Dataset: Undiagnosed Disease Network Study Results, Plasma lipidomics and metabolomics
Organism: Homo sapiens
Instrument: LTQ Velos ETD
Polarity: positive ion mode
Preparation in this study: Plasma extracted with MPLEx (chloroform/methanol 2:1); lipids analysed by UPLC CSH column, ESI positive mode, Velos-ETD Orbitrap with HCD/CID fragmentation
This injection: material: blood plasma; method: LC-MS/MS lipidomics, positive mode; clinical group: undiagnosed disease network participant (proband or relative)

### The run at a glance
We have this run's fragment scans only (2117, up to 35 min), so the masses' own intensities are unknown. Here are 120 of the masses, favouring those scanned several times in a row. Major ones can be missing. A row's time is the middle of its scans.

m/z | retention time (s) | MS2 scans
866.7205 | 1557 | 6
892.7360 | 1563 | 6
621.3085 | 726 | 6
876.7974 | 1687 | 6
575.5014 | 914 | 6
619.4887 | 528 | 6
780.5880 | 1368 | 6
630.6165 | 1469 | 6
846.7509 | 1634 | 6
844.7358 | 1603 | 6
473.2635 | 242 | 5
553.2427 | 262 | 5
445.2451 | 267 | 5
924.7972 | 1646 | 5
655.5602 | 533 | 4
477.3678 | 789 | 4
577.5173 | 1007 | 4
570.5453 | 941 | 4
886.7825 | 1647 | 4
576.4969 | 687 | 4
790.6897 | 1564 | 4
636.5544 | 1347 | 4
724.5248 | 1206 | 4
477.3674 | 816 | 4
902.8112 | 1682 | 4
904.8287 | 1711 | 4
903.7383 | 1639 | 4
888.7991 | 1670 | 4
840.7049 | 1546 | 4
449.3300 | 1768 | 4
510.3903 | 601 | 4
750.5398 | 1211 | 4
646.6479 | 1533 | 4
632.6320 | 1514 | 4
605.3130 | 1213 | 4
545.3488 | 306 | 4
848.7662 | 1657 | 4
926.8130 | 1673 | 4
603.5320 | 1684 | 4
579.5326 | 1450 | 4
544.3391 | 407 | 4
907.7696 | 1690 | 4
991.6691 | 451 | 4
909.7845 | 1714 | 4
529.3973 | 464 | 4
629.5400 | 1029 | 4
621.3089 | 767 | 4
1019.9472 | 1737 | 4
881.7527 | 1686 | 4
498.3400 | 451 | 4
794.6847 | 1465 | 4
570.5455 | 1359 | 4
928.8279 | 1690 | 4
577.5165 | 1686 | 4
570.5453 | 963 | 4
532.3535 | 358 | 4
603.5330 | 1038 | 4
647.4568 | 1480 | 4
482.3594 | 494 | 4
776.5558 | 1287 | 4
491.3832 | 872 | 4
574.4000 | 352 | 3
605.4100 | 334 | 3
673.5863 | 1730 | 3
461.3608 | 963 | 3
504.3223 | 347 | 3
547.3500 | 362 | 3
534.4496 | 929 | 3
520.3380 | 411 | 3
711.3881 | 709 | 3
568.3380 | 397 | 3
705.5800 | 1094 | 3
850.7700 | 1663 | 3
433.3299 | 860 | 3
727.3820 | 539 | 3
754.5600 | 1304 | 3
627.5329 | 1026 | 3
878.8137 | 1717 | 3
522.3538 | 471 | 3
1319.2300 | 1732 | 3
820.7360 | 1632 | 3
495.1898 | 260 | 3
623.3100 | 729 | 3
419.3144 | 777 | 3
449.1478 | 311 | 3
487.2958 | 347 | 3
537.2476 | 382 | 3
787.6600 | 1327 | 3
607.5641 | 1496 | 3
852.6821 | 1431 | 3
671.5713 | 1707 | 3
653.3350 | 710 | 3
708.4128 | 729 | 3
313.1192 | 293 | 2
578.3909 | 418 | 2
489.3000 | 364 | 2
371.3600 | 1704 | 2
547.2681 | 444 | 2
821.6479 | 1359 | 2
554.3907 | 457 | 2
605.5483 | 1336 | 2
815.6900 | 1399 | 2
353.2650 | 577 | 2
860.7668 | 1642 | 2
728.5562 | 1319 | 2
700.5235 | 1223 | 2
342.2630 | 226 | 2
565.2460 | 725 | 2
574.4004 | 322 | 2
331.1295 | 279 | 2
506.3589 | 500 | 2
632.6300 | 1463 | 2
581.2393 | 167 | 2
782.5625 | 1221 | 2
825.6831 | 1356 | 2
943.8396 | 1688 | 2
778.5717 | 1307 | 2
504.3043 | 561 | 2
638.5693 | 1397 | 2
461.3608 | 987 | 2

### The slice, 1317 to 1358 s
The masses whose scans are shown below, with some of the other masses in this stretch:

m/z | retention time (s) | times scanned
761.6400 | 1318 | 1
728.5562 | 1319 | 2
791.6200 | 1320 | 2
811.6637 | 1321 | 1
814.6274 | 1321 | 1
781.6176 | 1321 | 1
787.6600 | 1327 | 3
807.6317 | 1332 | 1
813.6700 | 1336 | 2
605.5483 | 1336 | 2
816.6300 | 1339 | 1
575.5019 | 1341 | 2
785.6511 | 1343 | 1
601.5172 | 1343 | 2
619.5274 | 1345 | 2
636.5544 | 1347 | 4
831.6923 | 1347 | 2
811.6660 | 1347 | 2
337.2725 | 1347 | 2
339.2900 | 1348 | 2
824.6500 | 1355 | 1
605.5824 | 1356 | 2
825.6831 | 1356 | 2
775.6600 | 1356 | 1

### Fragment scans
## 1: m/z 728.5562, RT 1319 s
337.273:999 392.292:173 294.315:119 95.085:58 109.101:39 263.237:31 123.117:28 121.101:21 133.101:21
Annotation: The ion is C41H79NO7P+. Class: Glycerophospholipids.
Peak assignments:
  m/z 392.292 C20H43NO4P+
  m/z 337.273 C21H37O3+
  m/z 294.315 C20H40N+
  m/z 95.085 C7H11+

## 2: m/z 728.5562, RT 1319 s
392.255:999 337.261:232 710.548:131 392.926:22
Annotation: Ion formula probably C41H79NO7P+.
Peak assignments:
  m/z 710.548 C41H77NO6P+ (loss of H2O)
  m/z 392.255 C19H39NO5P+
  m/z 337.261 C20H35NO3+•

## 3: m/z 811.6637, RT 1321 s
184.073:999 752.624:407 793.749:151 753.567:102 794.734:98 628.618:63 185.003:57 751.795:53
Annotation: SM 42:3;O2, C47H91N2O6P, [M+H]+; sphingomyelin by its class-specific fragments. Sum composition; the individual chains are not resolved.
Peak assignments:
  m/z 184.073 C5H15NO4P+

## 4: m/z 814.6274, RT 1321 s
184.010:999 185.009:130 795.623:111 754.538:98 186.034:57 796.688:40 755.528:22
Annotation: Ion formula probably C46H89NO8P+. A better scan would help confirm this.

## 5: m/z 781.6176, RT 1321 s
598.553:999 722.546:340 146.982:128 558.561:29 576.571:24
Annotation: Likely formula C43H87N2O6P ([M+Na]+, ion C43H87N2NaO6P+). Class: Sphingolipids.
Peak assignments:
  m/z 722.546 C40H78NNaO6P+ (loss of C3H9N)
  m/z 146.982 C2H5NaO4P+

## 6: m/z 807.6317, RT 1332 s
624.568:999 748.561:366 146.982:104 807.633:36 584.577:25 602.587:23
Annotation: Tentatively the lipid SM 40:2;O2 (C45H89N2O6P, [M+Na]+).
Peak assignments:
  m/z 807.633 C45H89N2NaO6P+ precursor
  m/z 748.561 C42H80NNaO6P+ (loss of C3H9N)
  m/z 146.982 C2H5NaO4P+

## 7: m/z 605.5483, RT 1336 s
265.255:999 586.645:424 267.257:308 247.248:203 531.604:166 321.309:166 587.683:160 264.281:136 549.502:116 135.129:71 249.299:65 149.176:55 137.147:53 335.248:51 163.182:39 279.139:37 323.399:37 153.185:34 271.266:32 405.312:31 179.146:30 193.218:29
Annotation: Ion formula probably C39H73O4+.

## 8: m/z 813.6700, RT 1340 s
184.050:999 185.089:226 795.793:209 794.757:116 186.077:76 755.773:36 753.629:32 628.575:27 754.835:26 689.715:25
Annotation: Tentatively the lipid SM 42:3;O2 (C47H91N2O6P, [M+H]+). What was isolated is the M+2 isotope of that ion.

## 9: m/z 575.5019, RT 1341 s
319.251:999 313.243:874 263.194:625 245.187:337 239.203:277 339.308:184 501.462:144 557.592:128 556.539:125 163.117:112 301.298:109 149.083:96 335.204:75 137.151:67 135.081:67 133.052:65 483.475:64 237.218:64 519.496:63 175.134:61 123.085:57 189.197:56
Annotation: Ion formula probably C37H67O4+. A better scan would help confirm this. Much of the strong signal is not assigned to this ion.

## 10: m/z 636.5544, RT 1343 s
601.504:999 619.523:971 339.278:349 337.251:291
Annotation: The ion is C39H74NO5+. A better scan would help confirm this.

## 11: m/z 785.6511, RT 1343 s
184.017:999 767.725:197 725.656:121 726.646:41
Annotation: Ion formula probably C45H90N2O6P+.

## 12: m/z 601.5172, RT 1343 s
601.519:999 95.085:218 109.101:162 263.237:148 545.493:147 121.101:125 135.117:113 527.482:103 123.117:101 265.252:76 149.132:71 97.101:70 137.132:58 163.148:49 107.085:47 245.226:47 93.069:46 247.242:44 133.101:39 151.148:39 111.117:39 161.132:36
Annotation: Ion formula probably C39H69O4+.
Peak assignments:
  m/z 601.519 C39H69O4+ precursor
  m/z 545.493 C36H65O3+ (loss of C3H4O)
  m/z 527.482 C36H63O2+ (loss of C3H6O2)
  m/z 265.252 C18H33O+
  m/z 263.237 C18H31O+
  m/z 247.242 C18H31+
  m/z 245.226 C18H29+
  m/z 163.148 C12H19+
  m/z 161.132 C12H17+
  m/z 151.148 C11H19+
  m/z 149.132 C11H17+
  m/z 137.132 C10H17+
  m/z 135.117 C10H15+
  m/z 133.101 C10H13+
  m/z 123.117 C9H15+
  m/z 121.101 C9H13+
  m/z 111.117 C8H15+
  m/z 109.101 C8H13+
  m/z 107.085 C8H11+
  m/z 97.101 C7H13+
  m/z 95.085 C7H11+
  m/z 93.069 C7H9+

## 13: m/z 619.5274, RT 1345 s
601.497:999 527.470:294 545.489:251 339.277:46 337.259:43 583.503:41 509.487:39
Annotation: The ion is C39H71O5+. A better scan would help confirm this. Much of the strong signal is not assigned to this ion.

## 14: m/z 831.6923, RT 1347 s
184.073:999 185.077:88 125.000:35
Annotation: Likely formula C47H95N2O7P ([M+H]+, ion C47H96N2O7P+).
Peak assignments:
  m/z 184.073 C5H15NO4P+

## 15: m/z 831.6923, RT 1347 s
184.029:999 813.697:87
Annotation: Likely the lipid SM 42:1;O3 (C47H95N2O7P, [M+H]+). A better scan would help confirm this.
Peak assignments:
  m/z 184.029 C8H9O3P+•

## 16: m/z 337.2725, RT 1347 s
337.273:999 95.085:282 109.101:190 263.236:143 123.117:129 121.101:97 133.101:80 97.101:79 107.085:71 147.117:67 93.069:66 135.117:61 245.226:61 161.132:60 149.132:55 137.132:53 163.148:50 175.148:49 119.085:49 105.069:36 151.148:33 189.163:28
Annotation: The ion is C21H37O3+.
Peak assignments:
  m/z 337.273 C21H37O3+ precursor
  m/z 263.236 C18H31O+ (loss of C3H6O2)
  m/z 245.226 C18H29+ (loss of C3H8O3)
  m/z 189.163 C14H21+
  m/z 175.148 C13H19+
  m/z 163.148 C12H19+
  m/z 161.132 C12H17+
  m/z 151.148 C11H19+
  m/z 149.132 C11H17+
  m/z 147.117 C11H15+
  m/z 137.132 C10H17+
  m/z 135.117 C10H15+
  m/z 133.101 C10H13+
  m/z 123.117 C9H15+
  m/z 121.101 C9H13+
  m/z 119.085 C9H11+
  m/z 109.101 C8H13+
  m/z 107.085 C8H11+
  m/z 105.069 C8H9+
  m/z 97.101 C7H13+
  m/z 95.085 C7H11+
  m/z 93.069 C7H9+

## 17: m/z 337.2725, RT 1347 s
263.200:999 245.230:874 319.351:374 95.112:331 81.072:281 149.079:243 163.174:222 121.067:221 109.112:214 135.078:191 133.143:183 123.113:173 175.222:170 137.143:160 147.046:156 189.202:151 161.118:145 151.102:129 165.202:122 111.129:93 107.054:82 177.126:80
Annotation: The ion is C21H37O3+. Much of the strong signal is not assigned to this ion.

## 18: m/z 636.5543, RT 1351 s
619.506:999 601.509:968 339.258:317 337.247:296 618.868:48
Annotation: The ion is C39H74NO5+. A better scan would help confirm this. Much of the strong signal is not assigned to this ion.

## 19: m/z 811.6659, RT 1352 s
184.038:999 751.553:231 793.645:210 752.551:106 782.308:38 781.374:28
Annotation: Ion formula probably C47H92N2O6P+. A better scan would help confirm this.

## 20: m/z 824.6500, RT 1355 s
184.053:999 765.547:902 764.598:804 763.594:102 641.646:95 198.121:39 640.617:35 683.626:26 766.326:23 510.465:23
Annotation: Ion formula probably C48H91NO7P+. A better scan would help confirm this.

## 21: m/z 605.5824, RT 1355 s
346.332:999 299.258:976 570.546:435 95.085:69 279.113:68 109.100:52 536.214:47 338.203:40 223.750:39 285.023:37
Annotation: Likely inorganic or metal-containing ion. A better scan would help confirm this.

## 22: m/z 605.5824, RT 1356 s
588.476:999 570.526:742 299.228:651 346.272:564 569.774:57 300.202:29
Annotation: Likely inorganic or metal-containing ion. A better scan would help confirm this.

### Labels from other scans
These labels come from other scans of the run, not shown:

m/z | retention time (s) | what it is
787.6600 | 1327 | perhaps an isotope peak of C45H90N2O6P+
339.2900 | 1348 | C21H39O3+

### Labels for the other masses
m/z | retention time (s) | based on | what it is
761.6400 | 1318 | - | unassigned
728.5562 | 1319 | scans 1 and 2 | C41H79NO7P+
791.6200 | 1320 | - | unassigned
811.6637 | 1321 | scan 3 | SM 42:3;O2, C47H91N2O6P [M+H]+
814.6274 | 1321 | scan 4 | tentatively C46H89NO8P+
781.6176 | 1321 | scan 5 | probably C43H87N2O6P [M+Na]+
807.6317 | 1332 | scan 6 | tentatively SM 40:2;O2, C45H89N2O6P [M+Na]+
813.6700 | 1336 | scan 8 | perhaps an isotope peak of C47H92N2O6P+
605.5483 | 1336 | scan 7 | tentatively C39H73O4+
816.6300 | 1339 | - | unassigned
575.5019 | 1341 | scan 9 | tentatively C37H67O4+ (the spectrum may be mixed)
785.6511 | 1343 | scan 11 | tentatively C45H90N2O6P+
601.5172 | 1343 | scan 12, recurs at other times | tentatively C39H69O4+ (perhaps background, or a peak's tail)
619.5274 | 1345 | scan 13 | probably C39H71O5+ (the spectrum may be mixed)
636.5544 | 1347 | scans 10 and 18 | probably C39H74NO5+
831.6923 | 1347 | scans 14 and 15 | likely SM 42:1;O3, C47H95N2O7P [M+H]+
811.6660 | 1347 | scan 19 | tentatively C47H92N2O6P+
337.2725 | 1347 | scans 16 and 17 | C21H37O3+
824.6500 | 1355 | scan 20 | tentatively C48H91NO7P+
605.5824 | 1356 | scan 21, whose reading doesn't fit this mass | unassigned
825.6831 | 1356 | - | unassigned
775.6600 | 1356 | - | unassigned